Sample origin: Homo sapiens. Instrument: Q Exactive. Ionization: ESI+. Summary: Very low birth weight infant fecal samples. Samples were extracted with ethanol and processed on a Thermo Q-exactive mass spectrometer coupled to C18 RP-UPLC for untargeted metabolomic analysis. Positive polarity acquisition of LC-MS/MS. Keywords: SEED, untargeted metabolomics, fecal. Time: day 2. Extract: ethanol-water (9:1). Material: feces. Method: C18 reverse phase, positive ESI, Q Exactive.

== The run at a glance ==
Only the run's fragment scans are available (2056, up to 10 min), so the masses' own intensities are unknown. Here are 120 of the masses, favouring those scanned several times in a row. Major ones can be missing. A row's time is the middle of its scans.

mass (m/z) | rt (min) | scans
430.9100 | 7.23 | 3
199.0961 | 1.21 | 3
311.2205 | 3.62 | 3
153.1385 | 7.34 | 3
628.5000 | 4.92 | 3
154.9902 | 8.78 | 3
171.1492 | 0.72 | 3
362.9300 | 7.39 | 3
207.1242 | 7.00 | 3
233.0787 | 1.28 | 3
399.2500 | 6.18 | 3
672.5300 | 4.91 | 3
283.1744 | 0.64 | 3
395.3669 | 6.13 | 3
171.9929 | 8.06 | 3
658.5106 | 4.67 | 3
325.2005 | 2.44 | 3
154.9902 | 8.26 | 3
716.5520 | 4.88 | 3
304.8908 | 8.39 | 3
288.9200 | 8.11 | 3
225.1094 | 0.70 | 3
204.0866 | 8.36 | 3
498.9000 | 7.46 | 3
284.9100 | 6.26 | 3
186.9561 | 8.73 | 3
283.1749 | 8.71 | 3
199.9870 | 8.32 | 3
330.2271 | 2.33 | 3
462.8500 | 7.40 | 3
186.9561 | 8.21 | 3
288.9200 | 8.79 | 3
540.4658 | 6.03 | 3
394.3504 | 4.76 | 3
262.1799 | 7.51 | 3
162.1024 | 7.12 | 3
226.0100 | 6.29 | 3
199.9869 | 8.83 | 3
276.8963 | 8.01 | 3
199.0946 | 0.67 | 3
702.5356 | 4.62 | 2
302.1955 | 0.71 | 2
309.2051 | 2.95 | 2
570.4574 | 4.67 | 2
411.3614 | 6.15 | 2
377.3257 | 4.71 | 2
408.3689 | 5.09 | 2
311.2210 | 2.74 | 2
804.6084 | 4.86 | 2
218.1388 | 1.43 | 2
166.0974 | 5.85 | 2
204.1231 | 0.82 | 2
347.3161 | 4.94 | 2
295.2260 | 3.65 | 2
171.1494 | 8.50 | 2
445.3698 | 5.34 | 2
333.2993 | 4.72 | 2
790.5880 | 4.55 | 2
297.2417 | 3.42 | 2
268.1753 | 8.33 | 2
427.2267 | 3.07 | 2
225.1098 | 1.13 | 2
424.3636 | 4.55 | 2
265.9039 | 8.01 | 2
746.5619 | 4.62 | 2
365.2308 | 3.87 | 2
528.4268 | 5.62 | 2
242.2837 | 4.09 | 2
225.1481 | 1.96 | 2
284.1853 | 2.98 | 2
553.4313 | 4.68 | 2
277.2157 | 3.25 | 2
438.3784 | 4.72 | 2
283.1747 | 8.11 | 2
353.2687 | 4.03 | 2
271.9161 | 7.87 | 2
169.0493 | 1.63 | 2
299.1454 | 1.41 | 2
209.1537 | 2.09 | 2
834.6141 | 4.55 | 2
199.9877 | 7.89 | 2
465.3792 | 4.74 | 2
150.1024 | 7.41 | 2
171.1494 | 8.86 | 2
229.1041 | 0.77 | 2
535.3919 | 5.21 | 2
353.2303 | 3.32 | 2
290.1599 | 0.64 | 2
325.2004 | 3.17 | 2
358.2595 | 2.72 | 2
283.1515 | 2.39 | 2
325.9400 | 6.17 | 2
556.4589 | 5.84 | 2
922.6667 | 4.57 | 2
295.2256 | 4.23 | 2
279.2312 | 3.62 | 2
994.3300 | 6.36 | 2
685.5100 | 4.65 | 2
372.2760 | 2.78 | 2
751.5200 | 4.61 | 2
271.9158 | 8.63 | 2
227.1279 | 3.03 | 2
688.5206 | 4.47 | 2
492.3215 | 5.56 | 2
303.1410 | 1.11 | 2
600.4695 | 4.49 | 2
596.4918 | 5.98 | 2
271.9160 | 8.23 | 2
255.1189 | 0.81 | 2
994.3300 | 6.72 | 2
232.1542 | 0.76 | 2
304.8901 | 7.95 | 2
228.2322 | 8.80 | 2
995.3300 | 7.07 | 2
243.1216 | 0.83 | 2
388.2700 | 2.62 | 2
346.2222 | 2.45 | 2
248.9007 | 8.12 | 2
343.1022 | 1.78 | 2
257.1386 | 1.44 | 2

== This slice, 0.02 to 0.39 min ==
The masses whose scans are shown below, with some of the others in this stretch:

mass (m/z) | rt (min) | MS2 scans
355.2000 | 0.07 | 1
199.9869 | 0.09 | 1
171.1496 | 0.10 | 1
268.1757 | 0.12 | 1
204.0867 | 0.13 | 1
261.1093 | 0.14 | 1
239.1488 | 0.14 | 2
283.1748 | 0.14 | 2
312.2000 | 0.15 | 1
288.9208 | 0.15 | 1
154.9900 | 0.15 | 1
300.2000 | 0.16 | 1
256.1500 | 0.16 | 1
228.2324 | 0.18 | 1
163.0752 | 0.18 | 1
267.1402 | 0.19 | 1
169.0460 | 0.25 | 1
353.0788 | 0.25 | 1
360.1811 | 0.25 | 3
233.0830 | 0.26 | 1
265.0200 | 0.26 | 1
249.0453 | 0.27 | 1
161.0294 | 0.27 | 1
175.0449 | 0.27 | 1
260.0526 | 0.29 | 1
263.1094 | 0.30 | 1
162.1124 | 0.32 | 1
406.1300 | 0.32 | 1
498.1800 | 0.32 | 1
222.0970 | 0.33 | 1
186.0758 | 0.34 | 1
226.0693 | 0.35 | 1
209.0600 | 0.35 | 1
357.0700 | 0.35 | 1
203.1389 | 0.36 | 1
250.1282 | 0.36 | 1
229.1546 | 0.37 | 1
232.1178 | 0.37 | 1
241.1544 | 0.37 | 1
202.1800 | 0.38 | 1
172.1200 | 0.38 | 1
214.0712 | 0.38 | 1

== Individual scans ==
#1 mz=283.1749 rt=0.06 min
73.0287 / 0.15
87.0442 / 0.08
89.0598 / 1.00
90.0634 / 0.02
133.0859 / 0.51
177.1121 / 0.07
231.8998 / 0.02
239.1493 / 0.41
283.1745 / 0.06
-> Fragments: 239.1493 C10H23O6+, 177.1121 C8H17O4+, 133.0859 C6H13O3+, 89.0598 C4H9O2+, 87.0442 C4H7O2+. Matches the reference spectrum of Hexaethylene glycol. Formula C12H26O7, ion [M+H]+, structure OCCOCCOCCOCCOCCOCCO.

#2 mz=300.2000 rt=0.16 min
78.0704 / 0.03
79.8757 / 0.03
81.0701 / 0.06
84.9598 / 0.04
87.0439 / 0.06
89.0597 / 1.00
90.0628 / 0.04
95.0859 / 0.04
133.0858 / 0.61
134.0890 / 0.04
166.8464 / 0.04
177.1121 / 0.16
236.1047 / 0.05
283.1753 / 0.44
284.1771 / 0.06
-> Comes out with scan 1, and the two masses fit one molecule, C12H26O7, as [M+H]+ there and [M+NH4]+ here. C12H26O7, seen as [M+NH4]+; assigned to Hexaethylene glycol, OCCOCCOCCOCCOCCOCCO. (p = 0.92). Likely class: Organooxygen compounds.
Candidates for C12H26O7 [M+NH4]+, with the chance of each: Hexaethylene glycol, OCCOCCOCCOCCOCCOCCO: 92%; something else: 8%

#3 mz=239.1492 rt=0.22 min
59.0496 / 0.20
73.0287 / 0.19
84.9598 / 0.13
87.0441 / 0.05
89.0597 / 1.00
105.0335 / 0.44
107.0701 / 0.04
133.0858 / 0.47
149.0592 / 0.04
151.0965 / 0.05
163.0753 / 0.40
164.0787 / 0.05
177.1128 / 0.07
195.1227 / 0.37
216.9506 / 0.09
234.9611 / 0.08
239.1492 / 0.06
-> Ion formula C10H23O6+; adduct and structure open. (p = 1.00) Likely class: Organooxygen compounds. Possibly formed in the source.

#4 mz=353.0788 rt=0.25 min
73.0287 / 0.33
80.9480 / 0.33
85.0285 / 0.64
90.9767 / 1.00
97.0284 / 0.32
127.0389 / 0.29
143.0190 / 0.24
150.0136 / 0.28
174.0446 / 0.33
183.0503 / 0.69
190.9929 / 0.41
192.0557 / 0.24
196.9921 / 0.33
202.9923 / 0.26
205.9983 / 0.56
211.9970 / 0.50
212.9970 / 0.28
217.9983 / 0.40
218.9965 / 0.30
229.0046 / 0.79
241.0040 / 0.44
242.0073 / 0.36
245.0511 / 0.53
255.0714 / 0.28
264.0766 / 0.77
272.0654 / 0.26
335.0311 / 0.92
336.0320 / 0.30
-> Best ion formula, uncertain: C18H18KO5+. This ion alone may not settle the call. Much of the strong signal is not assigned to this ion.

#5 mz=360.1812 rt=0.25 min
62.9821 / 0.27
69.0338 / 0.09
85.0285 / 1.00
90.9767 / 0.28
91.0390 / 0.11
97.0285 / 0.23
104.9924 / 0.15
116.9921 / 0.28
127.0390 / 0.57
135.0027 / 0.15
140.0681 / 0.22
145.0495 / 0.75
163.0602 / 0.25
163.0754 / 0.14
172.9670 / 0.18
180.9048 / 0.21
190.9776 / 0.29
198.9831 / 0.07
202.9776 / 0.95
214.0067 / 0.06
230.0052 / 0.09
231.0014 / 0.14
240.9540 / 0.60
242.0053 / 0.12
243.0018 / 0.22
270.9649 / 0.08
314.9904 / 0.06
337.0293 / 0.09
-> Ion formula C20H26NO5+; adduct and structure open. A better scan would help confirm this. Much of the strong signal is not assigned to this ion.

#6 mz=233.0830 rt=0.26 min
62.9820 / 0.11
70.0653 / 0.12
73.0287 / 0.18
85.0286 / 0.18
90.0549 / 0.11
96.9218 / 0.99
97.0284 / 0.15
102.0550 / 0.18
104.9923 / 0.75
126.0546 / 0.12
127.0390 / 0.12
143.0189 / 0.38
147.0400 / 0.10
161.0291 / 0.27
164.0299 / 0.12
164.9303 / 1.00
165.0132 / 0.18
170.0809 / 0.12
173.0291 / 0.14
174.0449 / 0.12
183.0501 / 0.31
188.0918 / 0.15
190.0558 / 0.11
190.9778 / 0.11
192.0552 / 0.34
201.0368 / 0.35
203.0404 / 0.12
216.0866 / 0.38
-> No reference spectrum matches. No formula scored well. Fragments with one fitting formula: 85.0286 C4H5O2+, 73.0287 C3H5O2+.

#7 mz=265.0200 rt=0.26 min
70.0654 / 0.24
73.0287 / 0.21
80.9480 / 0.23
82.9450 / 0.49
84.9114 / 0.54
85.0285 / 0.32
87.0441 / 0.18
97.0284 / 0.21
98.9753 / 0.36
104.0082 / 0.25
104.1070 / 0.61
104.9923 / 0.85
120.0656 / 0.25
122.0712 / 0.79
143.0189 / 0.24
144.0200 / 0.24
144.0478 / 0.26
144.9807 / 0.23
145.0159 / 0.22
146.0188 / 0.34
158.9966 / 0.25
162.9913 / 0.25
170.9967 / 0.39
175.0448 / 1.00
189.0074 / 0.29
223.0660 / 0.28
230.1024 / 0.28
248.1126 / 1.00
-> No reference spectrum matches. No formula scored well. Fragments with one fitting formula: 73.0287 C3H5O2+.

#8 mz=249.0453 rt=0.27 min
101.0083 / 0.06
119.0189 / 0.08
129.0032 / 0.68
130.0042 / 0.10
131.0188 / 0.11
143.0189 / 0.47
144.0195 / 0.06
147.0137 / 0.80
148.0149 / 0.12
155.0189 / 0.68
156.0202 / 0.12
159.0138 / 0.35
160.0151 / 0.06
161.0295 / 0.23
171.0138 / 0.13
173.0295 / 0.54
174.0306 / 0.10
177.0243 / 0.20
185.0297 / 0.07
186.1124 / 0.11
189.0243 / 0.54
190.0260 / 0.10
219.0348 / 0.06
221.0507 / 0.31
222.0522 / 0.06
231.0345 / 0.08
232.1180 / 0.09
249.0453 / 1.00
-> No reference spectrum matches. No formula scored well. Precursor loses CO to 221.0507, C2H4O2 to 189.0243.

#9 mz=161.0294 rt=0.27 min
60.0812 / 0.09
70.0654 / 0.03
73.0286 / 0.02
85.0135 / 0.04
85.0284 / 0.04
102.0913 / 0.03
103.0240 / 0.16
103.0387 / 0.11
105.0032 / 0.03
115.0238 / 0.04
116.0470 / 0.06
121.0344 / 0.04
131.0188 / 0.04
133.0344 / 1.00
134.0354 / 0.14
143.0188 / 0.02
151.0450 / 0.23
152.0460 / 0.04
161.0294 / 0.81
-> Probably not a sample metabolite as such: magnesium adduct ion, MgC4H9O5+. (p = 0.94)

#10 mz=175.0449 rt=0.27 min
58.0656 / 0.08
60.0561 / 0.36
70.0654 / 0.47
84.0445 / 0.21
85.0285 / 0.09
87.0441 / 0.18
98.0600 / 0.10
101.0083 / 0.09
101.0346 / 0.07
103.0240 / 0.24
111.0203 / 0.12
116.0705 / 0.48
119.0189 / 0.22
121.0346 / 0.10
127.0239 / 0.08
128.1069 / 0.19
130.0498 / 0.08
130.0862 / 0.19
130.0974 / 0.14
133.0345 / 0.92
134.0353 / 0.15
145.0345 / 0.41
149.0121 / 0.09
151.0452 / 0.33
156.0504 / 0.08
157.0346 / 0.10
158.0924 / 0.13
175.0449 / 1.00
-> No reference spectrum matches. No formula scored well. Precursor loses H2O to 157.0346, CH2O to 145.0345, C2H2O to 133.0345. Fragments with one fitting formula: 101.0346 C3H5N2O2+.

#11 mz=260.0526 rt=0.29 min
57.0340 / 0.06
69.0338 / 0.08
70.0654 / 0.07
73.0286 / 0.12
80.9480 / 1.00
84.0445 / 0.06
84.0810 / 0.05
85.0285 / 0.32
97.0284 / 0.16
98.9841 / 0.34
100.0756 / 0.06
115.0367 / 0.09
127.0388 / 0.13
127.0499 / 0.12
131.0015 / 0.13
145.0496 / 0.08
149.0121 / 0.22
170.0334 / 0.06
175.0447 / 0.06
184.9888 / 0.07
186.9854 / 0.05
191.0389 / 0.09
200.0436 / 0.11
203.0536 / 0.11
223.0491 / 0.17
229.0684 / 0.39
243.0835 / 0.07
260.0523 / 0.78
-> Ion formula C8H15KNO6+; adduct and structure open. This ion alone may not settle the call.

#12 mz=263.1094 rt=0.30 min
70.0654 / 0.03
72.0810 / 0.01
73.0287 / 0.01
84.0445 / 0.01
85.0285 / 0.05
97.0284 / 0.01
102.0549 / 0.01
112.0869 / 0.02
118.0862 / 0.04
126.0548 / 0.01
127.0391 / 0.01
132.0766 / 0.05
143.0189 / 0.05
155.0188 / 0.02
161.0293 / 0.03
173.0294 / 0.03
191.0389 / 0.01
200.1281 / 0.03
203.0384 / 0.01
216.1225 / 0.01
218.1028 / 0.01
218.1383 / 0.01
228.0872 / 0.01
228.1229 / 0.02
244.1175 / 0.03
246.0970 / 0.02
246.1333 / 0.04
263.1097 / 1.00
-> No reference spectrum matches. No formula scored well. Fragments with one fitting formula: 118.0862 C5H12NO2+, 102.0549 C4H8NO2+, 85.0285 C4H5O2+, 73.0287 C3H5O2+.

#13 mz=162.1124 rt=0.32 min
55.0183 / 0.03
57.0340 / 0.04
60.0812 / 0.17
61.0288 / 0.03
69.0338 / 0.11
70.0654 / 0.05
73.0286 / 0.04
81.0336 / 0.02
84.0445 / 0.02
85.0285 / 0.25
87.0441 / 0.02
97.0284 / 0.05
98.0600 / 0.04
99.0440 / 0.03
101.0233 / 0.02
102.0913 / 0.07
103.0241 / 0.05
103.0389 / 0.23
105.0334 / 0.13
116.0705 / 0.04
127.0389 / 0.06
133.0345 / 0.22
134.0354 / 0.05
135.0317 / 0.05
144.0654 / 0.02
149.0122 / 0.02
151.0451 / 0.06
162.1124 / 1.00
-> Ion formula C7H16NO3+; adduct and structure open. (p = 1.00)

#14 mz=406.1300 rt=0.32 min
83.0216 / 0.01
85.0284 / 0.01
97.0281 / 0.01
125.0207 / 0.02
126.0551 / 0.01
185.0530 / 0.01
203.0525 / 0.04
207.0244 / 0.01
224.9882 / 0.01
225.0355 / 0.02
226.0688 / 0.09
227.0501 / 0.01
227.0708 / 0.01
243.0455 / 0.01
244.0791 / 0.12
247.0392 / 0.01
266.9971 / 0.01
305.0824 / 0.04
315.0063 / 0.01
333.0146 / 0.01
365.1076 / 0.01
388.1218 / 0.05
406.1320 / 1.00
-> [M+Na]+ of C14H25NO11; a weak lead is Gal.beta.1-4GlcNAc, CC(=O)NC1C(O)OC(CO)C(OC2OC(CO)C(O)C(O)C2O)C1O or something close to it. (p = 0.64) Likely class: Organooxygen compounds.

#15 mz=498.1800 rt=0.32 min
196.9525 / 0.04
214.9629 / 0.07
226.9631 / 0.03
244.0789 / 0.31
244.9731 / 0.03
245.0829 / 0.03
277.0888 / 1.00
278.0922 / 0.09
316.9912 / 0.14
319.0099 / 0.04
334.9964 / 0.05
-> Best ion formula, uncertain: C19H32NO14+. A better scan would help confirm this. Much of the strong signal is not assigned to this ion.

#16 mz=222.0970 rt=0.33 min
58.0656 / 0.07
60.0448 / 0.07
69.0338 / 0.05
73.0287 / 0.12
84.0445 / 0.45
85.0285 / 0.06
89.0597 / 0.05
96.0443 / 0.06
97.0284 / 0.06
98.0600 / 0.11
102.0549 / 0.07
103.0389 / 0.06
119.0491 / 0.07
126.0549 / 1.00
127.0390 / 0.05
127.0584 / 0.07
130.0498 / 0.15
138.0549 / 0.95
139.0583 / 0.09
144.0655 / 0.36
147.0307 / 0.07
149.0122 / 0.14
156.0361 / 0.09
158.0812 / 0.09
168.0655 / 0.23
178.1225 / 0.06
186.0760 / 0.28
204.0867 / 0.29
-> Fragments: 144.0655 C6H10NO3+, 138.0549 C7H8NO2+, 126.0549 C6H8NO2+, 84.0445 C4H6NO+. [M+H]+ of C8H15NO6; probably N-acetylglucosamine, CC(=O)NC1C(O)OC(CO)C(O)C1O or a near isomer. (p = 0.73) Likely class: Organooxygen compounds.

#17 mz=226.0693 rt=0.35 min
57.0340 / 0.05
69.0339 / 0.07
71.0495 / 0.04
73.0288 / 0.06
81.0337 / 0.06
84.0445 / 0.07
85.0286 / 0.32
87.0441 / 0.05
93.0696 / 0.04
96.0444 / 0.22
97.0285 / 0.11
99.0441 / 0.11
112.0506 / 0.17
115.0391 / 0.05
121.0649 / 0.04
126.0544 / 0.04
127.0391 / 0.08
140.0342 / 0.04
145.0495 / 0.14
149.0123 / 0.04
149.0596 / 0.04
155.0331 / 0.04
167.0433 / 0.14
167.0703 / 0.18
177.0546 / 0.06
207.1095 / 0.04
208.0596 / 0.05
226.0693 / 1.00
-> Likely formula C10H11NO5 ([M+H]+, ion C10H12NO5+). A better scan would help confirm this. (p = 0.79)

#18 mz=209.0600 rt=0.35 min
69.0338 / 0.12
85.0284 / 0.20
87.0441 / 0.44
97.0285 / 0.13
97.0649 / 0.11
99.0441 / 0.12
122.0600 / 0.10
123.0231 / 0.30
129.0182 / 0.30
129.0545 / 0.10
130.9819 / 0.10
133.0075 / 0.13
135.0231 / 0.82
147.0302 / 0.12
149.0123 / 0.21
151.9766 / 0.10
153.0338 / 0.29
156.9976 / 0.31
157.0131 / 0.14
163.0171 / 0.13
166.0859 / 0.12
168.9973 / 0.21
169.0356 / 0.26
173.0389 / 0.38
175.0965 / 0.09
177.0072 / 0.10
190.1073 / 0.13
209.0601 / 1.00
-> Probably not a sample metabolite as such: calcium adduct ion, CaC8H13N2O2+. (p = 0.61)

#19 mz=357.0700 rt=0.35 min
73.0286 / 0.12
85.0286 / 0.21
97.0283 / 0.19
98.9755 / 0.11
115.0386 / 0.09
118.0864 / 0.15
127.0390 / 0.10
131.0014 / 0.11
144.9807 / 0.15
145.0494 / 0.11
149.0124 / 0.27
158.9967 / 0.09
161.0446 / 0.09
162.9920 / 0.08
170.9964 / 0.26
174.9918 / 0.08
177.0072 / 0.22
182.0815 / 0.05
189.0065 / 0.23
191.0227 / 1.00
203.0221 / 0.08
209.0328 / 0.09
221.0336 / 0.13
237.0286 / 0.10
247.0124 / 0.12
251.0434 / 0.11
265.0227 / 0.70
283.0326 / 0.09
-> Likely metal adduct ion. (p = 0.77)

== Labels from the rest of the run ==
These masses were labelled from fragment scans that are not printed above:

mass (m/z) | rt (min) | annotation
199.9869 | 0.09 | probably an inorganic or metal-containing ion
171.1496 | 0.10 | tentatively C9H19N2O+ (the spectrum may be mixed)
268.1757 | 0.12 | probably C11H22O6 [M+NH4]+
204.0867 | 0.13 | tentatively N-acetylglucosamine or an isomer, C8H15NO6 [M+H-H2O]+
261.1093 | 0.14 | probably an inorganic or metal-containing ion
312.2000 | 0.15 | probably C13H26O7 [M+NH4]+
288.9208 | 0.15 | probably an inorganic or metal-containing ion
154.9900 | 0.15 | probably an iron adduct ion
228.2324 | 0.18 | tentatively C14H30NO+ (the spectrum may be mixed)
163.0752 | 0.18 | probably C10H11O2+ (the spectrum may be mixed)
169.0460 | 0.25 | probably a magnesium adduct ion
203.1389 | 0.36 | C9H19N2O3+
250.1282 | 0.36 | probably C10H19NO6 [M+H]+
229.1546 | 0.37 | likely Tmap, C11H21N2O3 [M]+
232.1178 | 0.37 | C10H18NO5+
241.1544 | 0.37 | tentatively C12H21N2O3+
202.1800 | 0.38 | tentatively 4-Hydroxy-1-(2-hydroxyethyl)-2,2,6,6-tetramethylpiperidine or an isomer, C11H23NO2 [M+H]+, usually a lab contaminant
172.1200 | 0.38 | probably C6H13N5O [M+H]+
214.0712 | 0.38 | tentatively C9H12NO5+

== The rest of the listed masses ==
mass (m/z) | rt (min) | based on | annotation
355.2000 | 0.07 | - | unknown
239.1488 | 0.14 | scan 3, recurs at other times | C10H23O6+ (perhaps background, or a peak's tail)
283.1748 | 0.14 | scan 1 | putatively Hexaethylene glycol, C12H26O7 [M+H]+, usually a lab contaminant
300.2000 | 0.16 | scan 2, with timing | probably [M+NH4]+ of the molecule that gives 283.1748 (putatively Hexaethylene glycol), usually a lab contaminant
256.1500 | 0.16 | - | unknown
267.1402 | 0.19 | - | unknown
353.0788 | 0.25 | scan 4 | tentatively C18H18KO5+ (the spectrum may be mixed)
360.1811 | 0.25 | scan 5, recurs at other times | probably C20H26NO5+ (the spectrum may be mixed) (perhaps background, or a peak's tail)
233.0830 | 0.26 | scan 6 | unknown
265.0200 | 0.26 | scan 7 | unknown
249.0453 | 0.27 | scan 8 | unknown
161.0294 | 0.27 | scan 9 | probably a magnesium adduct ion
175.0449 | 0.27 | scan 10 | unknown
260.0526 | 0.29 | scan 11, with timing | probably [M+K]+ of the molecule that gives 222.0970 (likely N-acetylglucosamine or an isomer)
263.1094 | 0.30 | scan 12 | unknown
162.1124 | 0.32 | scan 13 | C7H16NO3+
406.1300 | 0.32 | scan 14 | tentatively Gal.beta.1-4GlcNAc or an isomer, C14H25NO11 [M+Na]+
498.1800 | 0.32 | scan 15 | tentatively C19H32NO14+ (the spectrum may be mixed)
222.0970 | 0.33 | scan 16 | likely N-acetylglucosamine or an isomer, C8H15NO6 [M+H]+
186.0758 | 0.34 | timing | probably [M+H-2H2O]+ of the molecule that gives 222.0970 (likely N-acetylglucosamine or an isomer)
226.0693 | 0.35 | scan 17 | probably C10H11NO5 [M+H]+
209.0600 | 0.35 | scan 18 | probably a calcium adduct ion
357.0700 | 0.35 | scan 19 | probably a metal adduct ion

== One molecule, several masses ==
- At 0.14 min, 2 masses probably come from one molecule, putatively Hexaethylene glycol (C12H26O7), usually a lab contaminant: 283.1748 [M+H]+ and 300.2000 [M+NH4]+.
- At 0.33 min, 3 masses probably come from one molecule, likely N-acetylglucosamine or an isomer (C8H15NO6): 222.0970 [M+H]+, 260.0526 [M+K]+ and 186.0758 [M+H-2H2O]+.